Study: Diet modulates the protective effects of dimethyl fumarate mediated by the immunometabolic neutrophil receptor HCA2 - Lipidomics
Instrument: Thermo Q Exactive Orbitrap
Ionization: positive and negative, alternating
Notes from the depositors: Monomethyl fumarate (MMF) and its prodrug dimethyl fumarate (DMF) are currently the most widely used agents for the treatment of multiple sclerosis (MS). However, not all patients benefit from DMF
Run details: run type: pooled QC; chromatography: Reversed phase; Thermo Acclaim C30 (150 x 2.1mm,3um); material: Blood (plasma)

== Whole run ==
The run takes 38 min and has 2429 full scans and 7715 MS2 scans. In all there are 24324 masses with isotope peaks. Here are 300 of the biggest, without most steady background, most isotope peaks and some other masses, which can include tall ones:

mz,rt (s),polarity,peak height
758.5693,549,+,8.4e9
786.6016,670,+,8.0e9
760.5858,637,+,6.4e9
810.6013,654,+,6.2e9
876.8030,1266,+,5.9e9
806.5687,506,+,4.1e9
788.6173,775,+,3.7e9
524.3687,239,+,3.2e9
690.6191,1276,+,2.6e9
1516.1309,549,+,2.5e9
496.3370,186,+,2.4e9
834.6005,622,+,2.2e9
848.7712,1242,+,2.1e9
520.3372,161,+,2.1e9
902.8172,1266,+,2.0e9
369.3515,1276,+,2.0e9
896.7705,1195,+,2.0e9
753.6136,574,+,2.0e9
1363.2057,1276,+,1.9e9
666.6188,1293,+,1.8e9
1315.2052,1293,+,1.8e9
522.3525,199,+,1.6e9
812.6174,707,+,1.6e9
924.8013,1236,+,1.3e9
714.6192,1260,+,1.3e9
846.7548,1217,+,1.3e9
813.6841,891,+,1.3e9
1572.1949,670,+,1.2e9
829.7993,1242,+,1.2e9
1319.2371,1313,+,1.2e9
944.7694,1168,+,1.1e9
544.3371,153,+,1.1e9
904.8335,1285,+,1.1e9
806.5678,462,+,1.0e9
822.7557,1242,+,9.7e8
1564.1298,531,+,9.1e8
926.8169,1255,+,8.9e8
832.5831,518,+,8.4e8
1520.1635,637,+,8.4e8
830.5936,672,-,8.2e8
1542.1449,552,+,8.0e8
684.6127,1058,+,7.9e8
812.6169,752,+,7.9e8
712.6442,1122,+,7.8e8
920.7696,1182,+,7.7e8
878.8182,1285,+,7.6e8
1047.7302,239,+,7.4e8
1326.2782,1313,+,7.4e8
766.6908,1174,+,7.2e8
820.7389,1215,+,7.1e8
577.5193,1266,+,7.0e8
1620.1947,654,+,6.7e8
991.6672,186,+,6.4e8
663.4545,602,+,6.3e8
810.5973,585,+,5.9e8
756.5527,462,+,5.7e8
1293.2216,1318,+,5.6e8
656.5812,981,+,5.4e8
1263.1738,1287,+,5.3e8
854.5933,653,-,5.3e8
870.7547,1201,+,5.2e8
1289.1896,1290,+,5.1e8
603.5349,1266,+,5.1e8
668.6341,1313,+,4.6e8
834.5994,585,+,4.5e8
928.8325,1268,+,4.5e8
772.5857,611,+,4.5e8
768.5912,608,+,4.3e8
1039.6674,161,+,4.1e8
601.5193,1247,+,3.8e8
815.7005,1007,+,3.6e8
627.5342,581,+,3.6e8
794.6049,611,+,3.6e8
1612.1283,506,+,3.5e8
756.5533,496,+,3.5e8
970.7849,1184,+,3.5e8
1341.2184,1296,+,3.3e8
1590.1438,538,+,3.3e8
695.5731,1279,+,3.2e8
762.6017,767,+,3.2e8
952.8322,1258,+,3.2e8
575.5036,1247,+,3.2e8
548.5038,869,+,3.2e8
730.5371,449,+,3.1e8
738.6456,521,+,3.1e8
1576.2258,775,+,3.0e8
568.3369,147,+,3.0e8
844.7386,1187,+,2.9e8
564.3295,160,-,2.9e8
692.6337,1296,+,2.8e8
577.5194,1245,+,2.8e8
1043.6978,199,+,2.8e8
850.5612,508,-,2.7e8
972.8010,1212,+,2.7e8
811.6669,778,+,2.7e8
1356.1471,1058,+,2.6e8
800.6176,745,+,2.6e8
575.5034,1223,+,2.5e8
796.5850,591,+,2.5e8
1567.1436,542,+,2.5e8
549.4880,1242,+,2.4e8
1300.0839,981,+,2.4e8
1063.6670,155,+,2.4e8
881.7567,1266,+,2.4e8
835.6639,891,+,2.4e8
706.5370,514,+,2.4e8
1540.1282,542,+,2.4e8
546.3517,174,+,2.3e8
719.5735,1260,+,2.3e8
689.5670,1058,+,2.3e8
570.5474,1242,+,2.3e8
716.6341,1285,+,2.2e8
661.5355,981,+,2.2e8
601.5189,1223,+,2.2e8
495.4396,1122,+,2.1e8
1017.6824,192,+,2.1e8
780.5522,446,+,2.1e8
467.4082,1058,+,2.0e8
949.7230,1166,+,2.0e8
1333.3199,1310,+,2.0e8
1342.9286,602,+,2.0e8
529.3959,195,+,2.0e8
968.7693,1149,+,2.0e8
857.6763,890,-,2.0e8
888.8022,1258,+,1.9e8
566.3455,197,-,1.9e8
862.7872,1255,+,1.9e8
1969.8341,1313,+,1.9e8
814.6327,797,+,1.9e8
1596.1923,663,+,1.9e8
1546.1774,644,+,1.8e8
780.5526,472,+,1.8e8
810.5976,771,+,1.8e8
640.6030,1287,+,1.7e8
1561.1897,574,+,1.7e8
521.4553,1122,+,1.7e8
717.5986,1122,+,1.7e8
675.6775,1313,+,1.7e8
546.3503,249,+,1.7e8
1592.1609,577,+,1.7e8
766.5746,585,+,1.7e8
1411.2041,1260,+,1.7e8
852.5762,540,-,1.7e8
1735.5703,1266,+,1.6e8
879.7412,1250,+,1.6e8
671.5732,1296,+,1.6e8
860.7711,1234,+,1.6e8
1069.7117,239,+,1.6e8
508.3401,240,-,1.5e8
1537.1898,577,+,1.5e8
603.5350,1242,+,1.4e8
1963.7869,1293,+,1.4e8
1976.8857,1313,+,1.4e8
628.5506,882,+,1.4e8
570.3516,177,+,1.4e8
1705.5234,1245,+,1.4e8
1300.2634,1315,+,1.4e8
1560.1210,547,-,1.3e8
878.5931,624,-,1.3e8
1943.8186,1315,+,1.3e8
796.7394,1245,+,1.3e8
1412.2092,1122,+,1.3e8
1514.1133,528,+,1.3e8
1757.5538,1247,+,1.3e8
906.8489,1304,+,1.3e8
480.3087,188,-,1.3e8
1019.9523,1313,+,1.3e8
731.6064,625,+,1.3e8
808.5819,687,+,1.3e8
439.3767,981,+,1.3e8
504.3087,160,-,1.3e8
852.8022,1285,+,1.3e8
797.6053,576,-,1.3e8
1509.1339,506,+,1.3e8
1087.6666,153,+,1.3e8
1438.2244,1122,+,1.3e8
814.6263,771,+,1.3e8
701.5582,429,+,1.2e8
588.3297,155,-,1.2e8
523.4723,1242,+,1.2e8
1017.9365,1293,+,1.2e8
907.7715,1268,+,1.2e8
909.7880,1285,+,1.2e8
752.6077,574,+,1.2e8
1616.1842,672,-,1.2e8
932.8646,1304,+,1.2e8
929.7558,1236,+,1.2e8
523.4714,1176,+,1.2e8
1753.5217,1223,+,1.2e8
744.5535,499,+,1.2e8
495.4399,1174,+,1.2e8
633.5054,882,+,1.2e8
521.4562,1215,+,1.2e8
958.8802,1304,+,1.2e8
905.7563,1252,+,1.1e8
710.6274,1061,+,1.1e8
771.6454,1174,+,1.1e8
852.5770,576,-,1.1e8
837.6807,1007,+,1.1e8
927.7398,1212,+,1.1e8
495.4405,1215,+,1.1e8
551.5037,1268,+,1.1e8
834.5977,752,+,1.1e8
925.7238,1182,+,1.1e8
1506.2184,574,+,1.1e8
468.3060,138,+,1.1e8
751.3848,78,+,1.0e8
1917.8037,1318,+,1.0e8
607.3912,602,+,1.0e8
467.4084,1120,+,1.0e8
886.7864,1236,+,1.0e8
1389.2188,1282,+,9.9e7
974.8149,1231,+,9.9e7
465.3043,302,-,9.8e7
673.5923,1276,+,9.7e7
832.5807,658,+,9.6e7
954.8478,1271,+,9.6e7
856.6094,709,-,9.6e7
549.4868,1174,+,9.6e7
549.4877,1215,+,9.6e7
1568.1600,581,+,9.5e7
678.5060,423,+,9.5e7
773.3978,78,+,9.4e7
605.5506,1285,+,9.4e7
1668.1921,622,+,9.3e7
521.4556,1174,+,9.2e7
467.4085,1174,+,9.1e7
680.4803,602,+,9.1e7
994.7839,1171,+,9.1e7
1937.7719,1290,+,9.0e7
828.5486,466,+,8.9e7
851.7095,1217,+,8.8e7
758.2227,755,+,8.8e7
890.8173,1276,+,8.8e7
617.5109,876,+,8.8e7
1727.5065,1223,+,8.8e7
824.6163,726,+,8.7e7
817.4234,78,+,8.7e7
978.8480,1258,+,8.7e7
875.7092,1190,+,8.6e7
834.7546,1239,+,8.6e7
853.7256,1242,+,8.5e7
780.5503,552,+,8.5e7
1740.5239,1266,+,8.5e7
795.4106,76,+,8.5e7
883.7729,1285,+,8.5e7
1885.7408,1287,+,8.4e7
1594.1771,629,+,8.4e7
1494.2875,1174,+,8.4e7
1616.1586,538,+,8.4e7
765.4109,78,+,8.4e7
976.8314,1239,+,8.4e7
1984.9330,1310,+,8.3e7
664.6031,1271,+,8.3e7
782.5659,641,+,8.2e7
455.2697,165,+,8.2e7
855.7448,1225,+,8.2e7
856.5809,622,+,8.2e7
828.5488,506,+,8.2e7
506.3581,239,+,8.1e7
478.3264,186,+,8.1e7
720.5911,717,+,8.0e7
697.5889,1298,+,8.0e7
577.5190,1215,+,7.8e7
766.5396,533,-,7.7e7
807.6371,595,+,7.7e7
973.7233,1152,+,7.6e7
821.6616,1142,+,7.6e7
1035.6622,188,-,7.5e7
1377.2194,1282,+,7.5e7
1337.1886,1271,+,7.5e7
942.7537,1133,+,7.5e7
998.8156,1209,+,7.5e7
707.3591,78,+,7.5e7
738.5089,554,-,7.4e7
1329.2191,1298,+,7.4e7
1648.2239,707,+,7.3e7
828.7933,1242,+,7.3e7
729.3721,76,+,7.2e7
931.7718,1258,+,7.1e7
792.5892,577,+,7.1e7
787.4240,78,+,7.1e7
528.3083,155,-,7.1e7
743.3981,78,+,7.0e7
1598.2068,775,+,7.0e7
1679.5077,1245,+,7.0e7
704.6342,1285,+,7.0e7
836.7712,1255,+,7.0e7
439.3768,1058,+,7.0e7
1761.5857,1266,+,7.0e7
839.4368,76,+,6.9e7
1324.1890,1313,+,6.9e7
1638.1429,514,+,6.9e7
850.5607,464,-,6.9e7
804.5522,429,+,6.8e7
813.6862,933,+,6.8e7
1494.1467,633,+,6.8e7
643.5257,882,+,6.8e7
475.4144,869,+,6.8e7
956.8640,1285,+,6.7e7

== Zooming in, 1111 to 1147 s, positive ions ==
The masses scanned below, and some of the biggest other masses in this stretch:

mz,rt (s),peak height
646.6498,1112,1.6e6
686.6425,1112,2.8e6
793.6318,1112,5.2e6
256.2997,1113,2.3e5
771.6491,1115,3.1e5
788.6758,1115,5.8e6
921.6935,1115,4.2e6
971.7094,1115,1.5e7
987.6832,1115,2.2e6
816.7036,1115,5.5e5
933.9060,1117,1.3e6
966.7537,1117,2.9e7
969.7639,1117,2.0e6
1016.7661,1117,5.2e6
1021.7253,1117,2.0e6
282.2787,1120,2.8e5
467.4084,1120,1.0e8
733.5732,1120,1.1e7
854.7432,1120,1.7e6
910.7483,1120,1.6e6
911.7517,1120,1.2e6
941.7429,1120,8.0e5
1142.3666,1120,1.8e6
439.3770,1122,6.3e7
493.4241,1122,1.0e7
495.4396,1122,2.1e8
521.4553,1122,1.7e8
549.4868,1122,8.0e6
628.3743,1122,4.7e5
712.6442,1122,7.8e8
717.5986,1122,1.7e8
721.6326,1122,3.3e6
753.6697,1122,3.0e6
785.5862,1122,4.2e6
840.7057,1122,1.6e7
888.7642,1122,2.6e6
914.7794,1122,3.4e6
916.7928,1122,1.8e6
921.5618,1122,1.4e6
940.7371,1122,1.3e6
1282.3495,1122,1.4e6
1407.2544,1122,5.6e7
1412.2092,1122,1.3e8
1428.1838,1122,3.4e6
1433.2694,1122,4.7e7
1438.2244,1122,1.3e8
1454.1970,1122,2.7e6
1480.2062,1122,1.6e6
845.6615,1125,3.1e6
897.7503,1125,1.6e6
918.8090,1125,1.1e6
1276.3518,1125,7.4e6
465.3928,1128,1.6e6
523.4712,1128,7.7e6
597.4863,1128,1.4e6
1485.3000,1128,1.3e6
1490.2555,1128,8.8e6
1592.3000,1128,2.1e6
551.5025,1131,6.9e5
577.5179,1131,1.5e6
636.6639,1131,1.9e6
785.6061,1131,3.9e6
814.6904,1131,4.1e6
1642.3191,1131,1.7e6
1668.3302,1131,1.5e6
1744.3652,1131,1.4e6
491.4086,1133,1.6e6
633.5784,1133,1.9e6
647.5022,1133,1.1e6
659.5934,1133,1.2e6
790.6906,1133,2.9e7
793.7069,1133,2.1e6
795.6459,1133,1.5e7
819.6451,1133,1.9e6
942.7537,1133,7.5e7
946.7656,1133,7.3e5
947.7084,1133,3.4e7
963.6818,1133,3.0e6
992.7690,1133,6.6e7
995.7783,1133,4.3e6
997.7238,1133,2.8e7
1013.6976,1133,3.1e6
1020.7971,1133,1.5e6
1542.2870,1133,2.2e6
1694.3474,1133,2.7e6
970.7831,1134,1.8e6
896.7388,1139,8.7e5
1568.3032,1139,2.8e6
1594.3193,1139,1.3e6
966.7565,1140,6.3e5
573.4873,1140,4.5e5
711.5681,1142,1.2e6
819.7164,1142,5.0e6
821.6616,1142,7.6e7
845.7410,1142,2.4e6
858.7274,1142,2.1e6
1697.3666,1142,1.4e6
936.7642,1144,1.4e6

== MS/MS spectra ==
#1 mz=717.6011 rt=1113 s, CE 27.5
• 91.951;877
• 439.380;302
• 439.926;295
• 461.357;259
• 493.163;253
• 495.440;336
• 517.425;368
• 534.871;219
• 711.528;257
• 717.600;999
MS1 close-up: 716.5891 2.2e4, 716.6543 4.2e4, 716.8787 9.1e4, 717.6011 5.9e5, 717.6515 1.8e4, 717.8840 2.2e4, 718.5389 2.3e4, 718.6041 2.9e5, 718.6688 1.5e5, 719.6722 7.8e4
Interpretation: Composition C43H82NaO6+; not identified further. Another ion of the same compound would help confirm this. Much of the strong signal is not assigned to this ion.

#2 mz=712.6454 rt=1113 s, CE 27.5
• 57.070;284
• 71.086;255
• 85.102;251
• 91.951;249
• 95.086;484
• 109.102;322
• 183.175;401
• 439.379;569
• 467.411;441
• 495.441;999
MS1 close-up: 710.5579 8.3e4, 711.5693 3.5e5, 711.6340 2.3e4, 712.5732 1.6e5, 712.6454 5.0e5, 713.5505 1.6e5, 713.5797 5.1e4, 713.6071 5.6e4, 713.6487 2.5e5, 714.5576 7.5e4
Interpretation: Elutes with scan 1, and the two masses fit one molecule, C43H82O6, as [M+Na]+ there and [M+NH4]+ here. [M+NH4]+ of TG 40:0, C43H82O6 (rule-based lipid annotation). Sum composition; the individual chains are not resolved.
Annotated peaks:
  495.441 C31H59O4+
  467.411 C29H55O4+
  439.379 C27H51O4+
  183.175 C12H23O+
  109.102 C8H13+
  95.086 C7H11+
  85.102 C6H13+
  71.086 C5H11+
  57.070 C4H9+

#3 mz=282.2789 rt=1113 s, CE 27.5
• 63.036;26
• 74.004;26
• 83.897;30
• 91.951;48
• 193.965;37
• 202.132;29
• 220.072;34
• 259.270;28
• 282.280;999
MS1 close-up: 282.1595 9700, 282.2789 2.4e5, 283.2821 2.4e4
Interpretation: Tentative composition C18H36NO+.

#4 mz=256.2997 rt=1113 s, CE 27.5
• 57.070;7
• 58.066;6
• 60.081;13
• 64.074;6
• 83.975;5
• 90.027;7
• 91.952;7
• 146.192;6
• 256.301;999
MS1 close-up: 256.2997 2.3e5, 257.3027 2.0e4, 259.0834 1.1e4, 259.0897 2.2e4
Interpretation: Tentatively Trimethyltetradecylammonium, CCCCCCCCCCCCCC[N+](C)(C)C or a related isomer (C17H38N, [M]+).

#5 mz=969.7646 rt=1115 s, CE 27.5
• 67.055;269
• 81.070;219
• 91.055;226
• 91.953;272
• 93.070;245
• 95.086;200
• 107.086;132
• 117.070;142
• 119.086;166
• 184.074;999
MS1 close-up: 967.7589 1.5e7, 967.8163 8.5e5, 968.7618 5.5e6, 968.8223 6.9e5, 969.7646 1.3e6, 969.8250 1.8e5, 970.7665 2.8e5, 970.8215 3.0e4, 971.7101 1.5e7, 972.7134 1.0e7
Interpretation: Fragments with one fitting formula: 119.086 C9H11+, 117.070 C9H9+, 107.086 C8H11+, 95.086 C7H11+, 93.070 C7H9+, 91.055 C7H7+, 81.070 C6H9+, 67.055 C5H7+.

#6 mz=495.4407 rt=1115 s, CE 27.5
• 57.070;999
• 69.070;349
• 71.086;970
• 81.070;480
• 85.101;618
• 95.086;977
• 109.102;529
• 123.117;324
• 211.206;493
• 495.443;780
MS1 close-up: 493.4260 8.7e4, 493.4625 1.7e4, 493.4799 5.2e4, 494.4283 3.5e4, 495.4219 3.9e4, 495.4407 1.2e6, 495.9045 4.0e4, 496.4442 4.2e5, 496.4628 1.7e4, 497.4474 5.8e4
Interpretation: Appears at about the same time as scan 2, which has this ion among its fragments, so it may be a piece broken off in the ion source. Without that clue: Composition C31H59O4+; not identified further. Possibly formed in the source.
Annotated peaks:
  495.443 C31H59O4+ precursor
  211.206 C14H27O+
  123.117 C9H15+
  109.102 C8H13+
  95.086 C7H11+
  85.101 C6H13+
  81.070 C6H9+
  71.086 C5H11+
  69.070 C5H9+
  57.070 C4H9+

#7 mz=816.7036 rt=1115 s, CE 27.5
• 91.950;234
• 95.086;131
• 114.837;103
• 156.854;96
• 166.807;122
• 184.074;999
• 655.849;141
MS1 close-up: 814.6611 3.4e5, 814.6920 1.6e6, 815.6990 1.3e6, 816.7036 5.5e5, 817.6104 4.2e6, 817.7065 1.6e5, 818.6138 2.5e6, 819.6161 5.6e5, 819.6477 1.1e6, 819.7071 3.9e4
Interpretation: Probably SM 42:1;O2, C47H95N2O6P, as [M+H]+. The selected precursor is its M+1 isotope peak.

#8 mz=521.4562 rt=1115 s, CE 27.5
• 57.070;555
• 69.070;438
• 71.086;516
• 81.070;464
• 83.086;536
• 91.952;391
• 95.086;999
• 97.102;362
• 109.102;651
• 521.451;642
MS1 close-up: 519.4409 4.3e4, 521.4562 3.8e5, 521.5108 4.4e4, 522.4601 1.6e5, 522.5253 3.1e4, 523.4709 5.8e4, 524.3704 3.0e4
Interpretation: Formula candidates: C33H61O4+ 0.73. Top candidate: [M+H]+ of C33H60O4. Under C33H61O4+: fragments: 109.102 C8H13+, 97.102 C7H13+, 95.086 C7H11+, 83.086 C6H11+, 81.070 C6H9+, 71.086 C5H11+, 69.070 C5H9+, 57.070 C4H9+.

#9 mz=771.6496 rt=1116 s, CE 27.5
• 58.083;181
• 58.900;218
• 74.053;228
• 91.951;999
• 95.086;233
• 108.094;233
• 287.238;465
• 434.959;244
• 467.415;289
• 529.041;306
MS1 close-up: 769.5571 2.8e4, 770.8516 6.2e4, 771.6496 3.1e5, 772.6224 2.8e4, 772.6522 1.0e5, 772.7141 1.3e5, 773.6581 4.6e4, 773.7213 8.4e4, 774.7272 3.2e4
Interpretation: Tentative composition C49H87O6+. Much of the strong signal is not assigned to this ion.

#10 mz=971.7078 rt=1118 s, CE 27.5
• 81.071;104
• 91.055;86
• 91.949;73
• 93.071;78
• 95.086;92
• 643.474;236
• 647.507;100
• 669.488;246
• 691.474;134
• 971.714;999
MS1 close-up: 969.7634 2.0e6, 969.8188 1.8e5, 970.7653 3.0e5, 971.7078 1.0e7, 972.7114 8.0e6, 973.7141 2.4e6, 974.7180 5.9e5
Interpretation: Tentative composition C63H96NaO6+.
Annotated peaks:
  971.714 C63H96NaO6+ precursor
  95.086 C7H11+
  93.071 C7H9+
  91.055 C7H7+
  81.071 C6H9+

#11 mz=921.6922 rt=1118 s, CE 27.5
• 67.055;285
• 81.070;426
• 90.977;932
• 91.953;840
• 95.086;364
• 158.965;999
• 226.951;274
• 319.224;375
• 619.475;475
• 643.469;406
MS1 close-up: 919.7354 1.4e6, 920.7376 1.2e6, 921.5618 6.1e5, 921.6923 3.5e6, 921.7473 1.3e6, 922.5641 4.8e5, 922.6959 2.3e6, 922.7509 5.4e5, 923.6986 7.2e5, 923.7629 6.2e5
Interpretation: Tentative composition C59H94NaO6+. A better scan would help confirm this.
Annotated peaks:
  319.224 C18H32NaO3+
  95.086 C7H11+
  81.070 C6H9+
  67.055 C5H7+

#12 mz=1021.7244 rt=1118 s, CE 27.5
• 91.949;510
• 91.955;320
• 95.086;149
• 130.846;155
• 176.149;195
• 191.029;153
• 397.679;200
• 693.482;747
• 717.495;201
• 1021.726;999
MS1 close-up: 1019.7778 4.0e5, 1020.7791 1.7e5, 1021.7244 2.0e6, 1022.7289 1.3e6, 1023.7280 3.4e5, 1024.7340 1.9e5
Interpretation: Composition C67H98NaO6+; not identified further. Another ion of the same compound would help confirm this.

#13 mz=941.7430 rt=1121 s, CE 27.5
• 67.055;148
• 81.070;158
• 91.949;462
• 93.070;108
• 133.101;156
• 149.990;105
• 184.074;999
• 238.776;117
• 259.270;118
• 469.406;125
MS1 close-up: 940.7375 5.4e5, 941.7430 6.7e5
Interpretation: Fragments with one fitting formula: 133.101 C10H13+, 93.070 C7H9+, 81.070 C6H9+, 67.055 C5H7+.

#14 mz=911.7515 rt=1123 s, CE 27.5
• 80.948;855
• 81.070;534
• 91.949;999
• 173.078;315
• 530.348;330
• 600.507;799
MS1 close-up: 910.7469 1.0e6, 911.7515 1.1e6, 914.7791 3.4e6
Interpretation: Tentative composition C57H100NO7+. The selected precursor is its M+1 isotope peak.

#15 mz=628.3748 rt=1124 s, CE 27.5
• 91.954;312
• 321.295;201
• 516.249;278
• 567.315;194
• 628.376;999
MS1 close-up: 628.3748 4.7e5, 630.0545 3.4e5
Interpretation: Tentative composition C38H50N3O5+.

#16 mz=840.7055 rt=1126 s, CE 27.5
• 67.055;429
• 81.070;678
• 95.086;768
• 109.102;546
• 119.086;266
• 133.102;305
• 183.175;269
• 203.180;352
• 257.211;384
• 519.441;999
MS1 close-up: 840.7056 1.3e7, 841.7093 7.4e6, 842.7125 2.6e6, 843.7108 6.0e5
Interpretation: [M+NH4]+ of TG 50:6, C53H90O6 (rule-based lipid annotation). Sum composition; the individual chains are not resolved.
Annotated peaks:
  519.441 C33H59O4+
  257.211 C15H29O3+
  203.180 C15H23+
  183.175 C12H23O+
  133.102 C10H13+
  119.086 C9H11+
  109.102 C8H13+
  95.086 C7H11+
  81.070 C6H9+
  67.055 C5H7+

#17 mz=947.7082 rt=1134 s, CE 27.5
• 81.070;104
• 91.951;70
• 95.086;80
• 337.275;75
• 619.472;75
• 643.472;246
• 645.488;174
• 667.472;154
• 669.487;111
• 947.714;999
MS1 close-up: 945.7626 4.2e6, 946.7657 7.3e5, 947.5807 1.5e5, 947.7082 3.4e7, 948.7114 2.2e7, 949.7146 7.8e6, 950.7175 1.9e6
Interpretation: Tentative composition C61H96NaO6+.
Annotated peaks:
  947.714 C61H96NaO6+ precursor
  95.086 C7H11+
  81.070 C6H9+

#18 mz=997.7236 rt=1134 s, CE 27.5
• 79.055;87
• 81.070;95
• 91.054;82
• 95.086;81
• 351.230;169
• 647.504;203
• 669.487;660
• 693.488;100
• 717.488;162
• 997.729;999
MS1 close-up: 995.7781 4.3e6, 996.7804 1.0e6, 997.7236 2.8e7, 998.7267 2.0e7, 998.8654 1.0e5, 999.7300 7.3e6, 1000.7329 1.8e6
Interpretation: Tentative composition C65H98NaO6+.
Annotated peaks:
  997.729 C65H98NaO6+ precursor
  95.086 C7H11+
  91.054 C7H7+
  81.070 C6H9+
  79.055 C6H7+

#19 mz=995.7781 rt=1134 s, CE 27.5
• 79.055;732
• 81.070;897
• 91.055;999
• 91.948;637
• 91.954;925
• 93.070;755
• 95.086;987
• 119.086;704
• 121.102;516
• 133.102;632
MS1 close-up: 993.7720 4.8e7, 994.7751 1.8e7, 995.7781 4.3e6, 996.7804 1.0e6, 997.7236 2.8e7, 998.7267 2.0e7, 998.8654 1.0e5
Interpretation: Tentative composition C64H103N2O6+. Another ion of the same compound would help confirm this.
Annotated peaks:
  133.102 C10H13+
  121.102 C9H13+
  119.086 C9H11+
  95.086 C7H11+
  93.070 C7H9+
  91.055 C7H7+
  81.070 C6H9+
  79.055 C6H7+

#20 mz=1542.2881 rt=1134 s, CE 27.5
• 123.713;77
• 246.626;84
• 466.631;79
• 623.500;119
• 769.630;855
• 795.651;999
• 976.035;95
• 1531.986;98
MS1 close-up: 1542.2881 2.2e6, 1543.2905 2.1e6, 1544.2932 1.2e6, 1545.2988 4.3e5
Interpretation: Tentative composition C98H173O12+. Another ion of the same compound would help confirm this. Much of the strong signal is not assigned to this ion.

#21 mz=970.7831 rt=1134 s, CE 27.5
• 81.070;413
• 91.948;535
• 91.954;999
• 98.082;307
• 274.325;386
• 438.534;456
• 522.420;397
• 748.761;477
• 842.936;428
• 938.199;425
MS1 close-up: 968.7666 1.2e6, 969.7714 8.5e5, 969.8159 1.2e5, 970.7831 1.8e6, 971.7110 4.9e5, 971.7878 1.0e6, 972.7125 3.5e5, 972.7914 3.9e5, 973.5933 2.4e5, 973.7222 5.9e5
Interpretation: Tentative composition C63H104NO6+. A better scan would help confirm this. Much of the strong signal is not assigned to this ion.

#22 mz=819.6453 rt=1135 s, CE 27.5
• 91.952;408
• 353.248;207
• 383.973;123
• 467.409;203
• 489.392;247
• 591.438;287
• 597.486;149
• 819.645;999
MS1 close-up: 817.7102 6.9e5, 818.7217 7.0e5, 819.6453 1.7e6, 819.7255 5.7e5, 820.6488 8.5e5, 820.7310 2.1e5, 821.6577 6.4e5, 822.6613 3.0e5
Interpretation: Tentative composition C51H88NaO6+. Another ion of the same compound would help confirm this.
Annotated peaks:
  819.645 C51H88NaO6+ precursor
  591.438 C37H60NaO4+

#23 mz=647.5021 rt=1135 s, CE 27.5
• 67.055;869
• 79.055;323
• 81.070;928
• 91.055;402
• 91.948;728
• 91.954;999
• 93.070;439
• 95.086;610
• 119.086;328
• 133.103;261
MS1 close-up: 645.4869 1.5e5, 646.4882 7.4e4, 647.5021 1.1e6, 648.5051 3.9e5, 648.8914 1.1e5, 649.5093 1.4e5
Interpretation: Elutes with scan 18, whose fragments include this mass, so it may be a piece formed before the scan. From this scan alone: Tentative composition C43H67O4+. A better scan would help confirm this.
Annotated peaks:
  119.086 C9H11+
  95.086 C7H11+
  93.070 C7H9+
  91.055 C7H7+
  81.070 C6H9+
  79.055 C6H7+
  67.055 C5H7+

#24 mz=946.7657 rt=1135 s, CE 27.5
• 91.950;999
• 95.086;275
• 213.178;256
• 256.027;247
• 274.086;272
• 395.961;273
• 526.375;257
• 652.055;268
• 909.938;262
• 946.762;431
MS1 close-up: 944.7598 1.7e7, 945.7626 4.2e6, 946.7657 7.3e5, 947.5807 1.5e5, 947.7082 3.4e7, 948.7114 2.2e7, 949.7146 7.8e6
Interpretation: Fragments with one fitting formula: 95.086 C7H11+.

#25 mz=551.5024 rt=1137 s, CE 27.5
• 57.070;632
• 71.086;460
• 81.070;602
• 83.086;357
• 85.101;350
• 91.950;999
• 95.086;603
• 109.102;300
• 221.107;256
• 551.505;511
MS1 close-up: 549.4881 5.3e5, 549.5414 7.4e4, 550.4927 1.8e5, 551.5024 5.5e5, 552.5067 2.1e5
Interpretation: Composition C35H67O4+; not identified further. A better scan would help confirm this.
Annotated peaks:
  551.505 C35H67O4+ precursor
  109.102 C8H13+
  95.086 C7H11+
  85.101 C6H13+
  83.086 C6H11+
  81.070 C6H9+
  71.086 C5H11+
  57.070 C4H9+

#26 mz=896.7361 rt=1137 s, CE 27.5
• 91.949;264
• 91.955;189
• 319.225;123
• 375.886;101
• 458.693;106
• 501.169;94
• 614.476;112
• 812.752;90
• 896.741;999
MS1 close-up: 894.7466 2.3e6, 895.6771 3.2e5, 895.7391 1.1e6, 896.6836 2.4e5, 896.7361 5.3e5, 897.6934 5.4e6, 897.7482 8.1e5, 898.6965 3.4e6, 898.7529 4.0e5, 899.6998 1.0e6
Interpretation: Tentative composition C55H100NaO7+. The selected precursor is its M+1 isotope peak.

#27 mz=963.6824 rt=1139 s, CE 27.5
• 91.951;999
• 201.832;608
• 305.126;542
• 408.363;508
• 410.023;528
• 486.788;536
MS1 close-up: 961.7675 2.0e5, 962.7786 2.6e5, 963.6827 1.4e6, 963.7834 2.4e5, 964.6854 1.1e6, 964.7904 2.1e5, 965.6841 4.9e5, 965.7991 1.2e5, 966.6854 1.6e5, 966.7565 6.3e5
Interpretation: Comes out with scan 17, and the two masses fit one molecule, C61H96O6, as [M+Na]+ there and [M+K]+ here. The ion is then C61H96KO6+.

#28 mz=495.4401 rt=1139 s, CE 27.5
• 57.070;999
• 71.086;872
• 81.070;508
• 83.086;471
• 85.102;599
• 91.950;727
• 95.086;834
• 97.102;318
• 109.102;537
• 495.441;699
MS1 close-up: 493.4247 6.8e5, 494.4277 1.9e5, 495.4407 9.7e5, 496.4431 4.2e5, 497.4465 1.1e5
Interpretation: This mass peaks at the same time as that of scan 2, which has this ion among its fragments, so it may be a piece broken off in the ion source. Without that clue: Tentative composition C31H59O4+.
Annotated peaks:
  495.441 C31H59O4+ precursor
  109.102 C8H13+
  97.102 C7H13+
  95.086 C7H11+
  85.102 C6H13+
  83.086 C6H11+
  81.070 C6H9+
  71.086 C5H11+
  57.070 C4H9+

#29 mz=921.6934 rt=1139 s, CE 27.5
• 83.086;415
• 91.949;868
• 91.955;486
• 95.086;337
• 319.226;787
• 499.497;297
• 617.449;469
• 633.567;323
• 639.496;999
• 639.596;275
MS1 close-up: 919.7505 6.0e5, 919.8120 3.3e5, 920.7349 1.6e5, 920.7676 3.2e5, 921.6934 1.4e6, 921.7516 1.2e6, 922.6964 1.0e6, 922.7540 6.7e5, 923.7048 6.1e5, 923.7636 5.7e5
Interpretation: Tentative composition C59H94NaO6+.
Annotated peaks:
  639.596 C40H79O5+
  633.567 C44H73O2+
  95.086 C7H11+
  83.086 C6H11+

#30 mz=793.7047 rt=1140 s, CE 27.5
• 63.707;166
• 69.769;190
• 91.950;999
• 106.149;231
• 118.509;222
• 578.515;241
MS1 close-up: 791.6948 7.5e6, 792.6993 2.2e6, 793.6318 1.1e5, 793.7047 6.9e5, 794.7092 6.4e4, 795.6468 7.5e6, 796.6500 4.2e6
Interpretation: Tentative composition C48H93N2O6+. Another ion of the same compound would help confirm this. Much of the strong signal is not assigned to this ion.

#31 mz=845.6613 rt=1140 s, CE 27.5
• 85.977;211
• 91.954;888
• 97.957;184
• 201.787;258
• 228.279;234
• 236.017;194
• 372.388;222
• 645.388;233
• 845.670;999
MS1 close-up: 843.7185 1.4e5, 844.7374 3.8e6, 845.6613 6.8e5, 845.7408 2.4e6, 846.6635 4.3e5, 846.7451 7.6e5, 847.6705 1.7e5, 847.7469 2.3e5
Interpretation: This mass peaks at the same time as that of scan 16, and the two masses fit one molecule, C53H90O6, as [M+NH4]+ there and [M+Na]+ here. That would make the ion C53H90NaO6+.

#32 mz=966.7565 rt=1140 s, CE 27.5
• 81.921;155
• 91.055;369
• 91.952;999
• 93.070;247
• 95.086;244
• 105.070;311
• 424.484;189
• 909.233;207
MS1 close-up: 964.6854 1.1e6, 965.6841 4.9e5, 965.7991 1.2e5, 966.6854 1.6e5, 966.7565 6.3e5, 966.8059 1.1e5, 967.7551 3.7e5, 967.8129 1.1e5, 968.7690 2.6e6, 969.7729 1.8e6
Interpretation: Tentative composition C63H100NO6+.

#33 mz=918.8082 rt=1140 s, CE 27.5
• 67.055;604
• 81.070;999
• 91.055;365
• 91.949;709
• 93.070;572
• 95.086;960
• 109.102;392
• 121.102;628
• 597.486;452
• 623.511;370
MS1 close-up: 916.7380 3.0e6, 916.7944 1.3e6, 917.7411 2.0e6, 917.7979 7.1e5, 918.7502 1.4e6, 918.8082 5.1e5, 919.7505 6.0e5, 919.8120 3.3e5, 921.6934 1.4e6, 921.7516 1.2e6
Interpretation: Fragments with one fitting formula: 121.102 C9H13+, 109.102 C8H13+, 95.086 C7H11+, 93.070 C7H9+, 91.055 C7H7+, 81.070 C6H9+, 67.055 C5H7+. The spectrum may be mixed.

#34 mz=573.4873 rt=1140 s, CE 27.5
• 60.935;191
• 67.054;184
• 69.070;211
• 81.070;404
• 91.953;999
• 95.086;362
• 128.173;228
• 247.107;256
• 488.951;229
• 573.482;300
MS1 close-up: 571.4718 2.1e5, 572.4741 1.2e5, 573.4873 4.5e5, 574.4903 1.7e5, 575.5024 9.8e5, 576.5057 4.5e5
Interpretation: Tentative composition C35H66NaO4+. Another ion of the same compound would help confirm this. Much of the strong signal is not assigned to this ion.

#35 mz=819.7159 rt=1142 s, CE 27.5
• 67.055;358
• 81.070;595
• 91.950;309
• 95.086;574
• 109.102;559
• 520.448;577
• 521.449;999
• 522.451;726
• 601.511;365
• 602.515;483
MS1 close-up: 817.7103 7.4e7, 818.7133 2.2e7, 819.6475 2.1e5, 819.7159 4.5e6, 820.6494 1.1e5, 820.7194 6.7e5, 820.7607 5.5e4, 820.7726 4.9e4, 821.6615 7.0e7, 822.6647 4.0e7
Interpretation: Tentative composition C50H95N2O6+. Another ion of the same compound would help confirm this.
Annotated peaks:
  602.515 C38H68NO4+
  601.511 C38H67NO4+•
  522.451 C32H60NO4+
  521.449 C32H59NO4+•
  109.102 C8H13+
  95.086 C7H11+
  81.070 C6H9+
  67.055 C5H7+

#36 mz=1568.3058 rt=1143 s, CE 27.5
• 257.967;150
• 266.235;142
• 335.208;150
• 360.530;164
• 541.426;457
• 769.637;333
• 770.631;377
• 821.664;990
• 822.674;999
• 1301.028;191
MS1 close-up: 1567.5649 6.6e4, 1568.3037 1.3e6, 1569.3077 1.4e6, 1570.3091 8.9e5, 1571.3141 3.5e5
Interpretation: Tentative composition C98H176NaO12+. Another ion of the same compound would help confirm this. Much of the strong signal is not assigned to this ion.

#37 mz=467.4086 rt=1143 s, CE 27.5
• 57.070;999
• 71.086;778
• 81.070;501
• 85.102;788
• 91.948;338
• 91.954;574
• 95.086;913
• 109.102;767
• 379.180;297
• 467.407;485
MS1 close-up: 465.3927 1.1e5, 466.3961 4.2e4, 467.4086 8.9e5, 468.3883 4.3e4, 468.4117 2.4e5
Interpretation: Tentative composition C29H55O4+. Likely class: Glycerolipids.
Annotated peaks:
  467.407 C29H55O4+ precursor
  109.102 C8H13+
  95.086 C7H11+
  85.102 C6H13+
  81.070 C6H9+
  71.086 C5H11+
  57.070 C4H9+

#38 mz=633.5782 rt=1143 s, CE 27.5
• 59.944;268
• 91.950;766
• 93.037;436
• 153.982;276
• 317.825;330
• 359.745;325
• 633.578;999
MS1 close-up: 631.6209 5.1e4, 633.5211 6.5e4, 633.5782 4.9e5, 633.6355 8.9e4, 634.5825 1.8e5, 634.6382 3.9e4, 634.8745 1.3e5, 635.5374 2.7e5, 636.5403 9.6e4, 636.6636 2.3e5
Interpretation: Reads as inorganic or metal-containing ion.

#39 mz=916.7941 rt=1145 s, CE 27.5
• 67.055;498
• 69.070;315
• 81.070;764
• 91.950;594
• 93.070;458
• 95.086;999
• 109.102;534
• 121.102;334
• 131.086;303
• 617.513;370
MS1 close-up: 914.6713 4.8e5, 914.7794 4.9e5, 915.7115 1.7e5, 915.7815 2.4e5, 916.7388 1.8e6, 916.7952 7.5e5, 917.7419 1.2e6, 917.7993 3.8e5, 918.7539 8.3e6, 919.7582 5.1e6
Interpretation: Tentative composition C57H106NO7+. The spectrum may be mixed.
Annotated peaks:
  617.513 C39H69O5+
  131.086 C10H11+
  121.102 C9H13+
  109.102 C8H13+
  95.086 C7H11+
  93.070 C7H9+
  81.070 C6H9+
  69.070 C5H9+
  67.055 C5H7+

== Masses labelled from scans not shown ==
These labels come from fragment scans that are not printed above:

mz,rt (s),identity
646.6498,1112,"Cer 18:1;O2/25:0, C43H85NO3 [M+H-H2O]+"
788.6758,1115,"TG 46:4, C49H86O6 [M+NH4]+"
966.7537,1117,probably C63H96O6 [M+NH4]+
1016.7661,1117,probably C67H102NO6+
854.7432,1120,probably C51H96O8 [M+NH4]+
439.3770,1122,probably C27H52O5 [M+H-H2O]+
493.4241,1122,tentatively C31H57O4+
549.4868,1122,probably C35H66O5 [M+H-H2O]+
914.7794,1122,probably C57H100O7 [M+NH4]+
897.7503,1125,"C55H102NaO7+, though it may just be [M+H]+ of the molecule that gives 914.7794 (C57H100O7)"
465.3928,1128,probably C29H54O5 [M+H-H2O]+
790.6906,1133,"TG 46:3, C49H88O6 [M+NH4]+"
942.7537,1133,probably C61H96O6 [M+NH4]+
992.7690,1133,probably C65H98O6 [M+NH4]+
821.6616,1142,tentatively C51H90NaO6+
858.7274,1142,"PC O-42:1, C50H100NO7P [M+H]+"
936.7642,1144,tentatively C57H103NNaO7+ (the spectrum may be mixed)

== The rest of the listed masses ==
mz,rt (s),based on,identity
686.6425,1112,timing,probably [M+Na]+ of the molecule that gives 646.6498 (Cer 18:1;O2/25:0)
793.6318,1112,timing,probably [M+Na]+ of the molecule that gives 788.6758 (TG 46:4)
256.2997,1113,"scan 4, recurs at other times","tentatively Trimethyltetradecylammonium or an isomer, C17H38N [M]+, usually a lab contaminant (perhaps background, or a peak's tail)"
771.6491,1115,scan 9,tentatively C49H87O6+ (the spectrum may be mixed)
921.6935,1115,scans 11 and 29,tentatively C59H94NaO6+
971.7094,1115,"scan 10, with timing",probably [M+Na]+ of the molecule that gives 966.7537 (C63H96O6)
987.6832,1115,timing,probably [M+K]+ of the molecule that gives 966.7537 (C63H96O6)
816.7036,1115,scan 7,perhaps an isotope peak of C47H96N2O6P+
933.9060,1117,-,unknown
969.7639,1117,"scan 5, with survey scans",probably an isotope peak of 966.7537
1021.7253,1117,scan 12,probably C67H98NaO6+
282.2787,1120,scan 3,tentatively C18H36NO+
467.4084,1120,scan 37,tentatively C29H55O4+
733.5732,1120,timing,probably [M+K]+ of the molecule that gives 712.6442 (TG 40:0)
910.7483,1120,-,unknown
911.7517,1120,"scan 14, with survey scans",probably an isotope peak of 910.7483
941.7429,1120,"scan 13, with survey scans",probably an isotope peak of 940.7371
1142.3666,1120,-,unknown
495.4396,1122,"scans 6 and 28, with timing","C31H59O4+, probably an in-source fragment of the molecule that gives 712.6442 (TG 40:0)"
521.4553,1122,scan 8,unknown
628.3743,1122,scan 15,tentatively C38H50N3O5+
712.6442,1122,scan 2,"TG 40:0, C43H82O6 [M+NH4]+"
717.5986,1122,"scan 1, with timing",probably [M+Na]+ of the molecule that gives 712.6442 (TG 40:0)
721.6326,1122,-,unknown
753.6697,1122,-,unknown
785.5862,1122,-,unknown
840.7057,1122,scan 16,"TG 50:6, C53H90O6 [M+NH4]+"
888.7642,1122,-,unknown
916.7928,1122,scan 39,tentatively C57H106NO7+ (the spectrum may be mixed)
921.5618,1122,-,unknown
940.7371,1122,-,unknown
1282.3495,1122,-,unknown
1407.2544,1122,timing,probably [2M+NH4]+ of the molecule that gives 712.6442 (TG 40:0)
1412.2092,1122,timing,probably [2M+Na]+ of the molecule that gives 712.6442 (TG 40:0)
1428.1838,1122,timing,probably [2M+K]+ of the molecule that gives 712.6442 (TG 40:0)
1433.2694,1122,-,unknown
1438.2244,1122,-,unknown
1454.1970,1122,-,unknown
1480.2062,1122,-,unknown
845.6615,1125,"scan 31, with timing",probably [M+Na]+ of the molecule that gives 840.7057 (TG 50:6)
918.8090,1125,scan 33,unknown
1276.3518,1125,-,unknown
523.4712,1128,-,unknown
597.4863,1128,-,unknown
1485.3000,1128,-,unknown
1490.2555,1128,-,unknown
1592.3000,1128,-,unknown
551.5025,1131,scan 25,probably C35H67O4+
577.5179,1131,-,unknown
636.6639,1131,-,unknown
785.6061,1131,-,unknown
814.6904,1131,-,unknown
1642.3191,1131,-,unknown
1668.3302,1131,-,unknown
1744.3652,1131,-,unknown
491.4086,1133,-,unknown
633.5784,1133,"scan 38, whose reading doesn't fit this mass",unknown
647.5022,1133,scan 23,tentatively C43H67O4+
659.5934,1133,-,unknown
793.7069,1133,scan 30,tentatively C48H93N2O6+ (the spectrum may be mixed)
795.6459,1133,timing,probably [M+Na]+ of the molecule that gives 790.6906 (TG 46:3)
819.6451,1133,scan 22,tentatively C51H88NaO6+
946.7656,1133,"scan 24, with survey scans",probably an isotope peak of 942.7537
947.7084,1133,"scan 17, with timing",probably [M+Na]+ of the molecule that gives 942.7537 (C61H96O6)
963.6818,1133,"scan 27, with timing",probably [M+K]+ of the molecule that gives 942.7537 (C61H96O6)
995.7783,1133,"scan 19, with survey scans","probably an isotope peak of 992.7690, and not the ion that its scan alone suggests"
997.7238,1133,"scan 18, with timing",probably [M+Na]+ of the molecule that gives 992.7690 (C65H98O6)
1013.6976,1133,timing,probably [M+K]+ of the molecule that gives 992.7690 (C65H98O6)
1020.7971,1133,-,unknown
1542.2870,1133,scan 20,tentatively C98H173O12+ (the spectrum may be mixed)
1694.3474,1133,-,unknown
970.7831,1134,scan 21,tentatively C63H104NO6+ (the spectrum may be mixed)
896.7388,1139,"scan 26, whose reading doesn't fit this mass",unknown
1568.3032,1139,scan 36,tentatively C98H176NaO12+ (the spectrum may be mixed)
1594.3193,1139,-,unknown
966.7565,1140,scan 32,tentatively C63H100NO6+
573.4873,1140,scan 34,tentatively C35H66NaO4+ (the spectrum may be mixed)
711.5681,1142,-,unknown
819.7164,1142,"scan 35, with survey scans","probably an isotope peak of 816.7074, and not the ion that its scan alone suggests"
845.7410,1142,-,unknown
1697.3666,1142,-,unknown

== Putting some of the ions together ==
- At 1112 s, 2 masses probably come from one molecule, Cer 18:1;O2/25:0 (C43H85NO3): 646.6498 [M+H-H2O]+ and 686.6425 [M+Na]+.
- At 1115 s, 2 masses probably come from one molecule, TG 46:4 (C49H86O6): 788.6758 [M+NH4]+ and 793.6318 [M+Na]+.
- At 1117 s, 3 masses probably come from one molecule, C63H96O6: 966.7537 [M+NH4]+, 971.7094 [M+Na]+ and 987.6832 [M+K]+.
- At 1122 s, 7 masses probably come from one molecule, TG 40:0 (C43H82O6): 712.6442 [M+NH4]+, 717.5986 [M+Na]+, 733.5732 [M+K]+, 1412.2092 [2M+Na]+, 1407.2544 [2M+NH4]+, 1428.1838 [2M+K]+ and 495.4396 fragment.
- At 1122 s, 2 masses probably come from one molecule, TG 50:6 (C53H90O6): 840.7057 [M+NH4]+ and 845.6615 [M+Na]+.
- At 1133 s, 2 masses probably come from one molecule, TG 46:3 (C49H88O6): 790.6906 [M+NH4]+ and 795.6459 [M+Na]+.
- At 1133 s, 3 masses probably come from one molecule, C61H96O6: 942.7537 [M+NH4]+, 947.7084 [M+Na]+ and 963.6818 [M+K]+.
- At 1133 s, 3 masses probably come from one molecule, C65H98O6: 992.7690 [M+NH4]+, 997.7238 [M+Na]+ and 1013.6976 [M+K]+.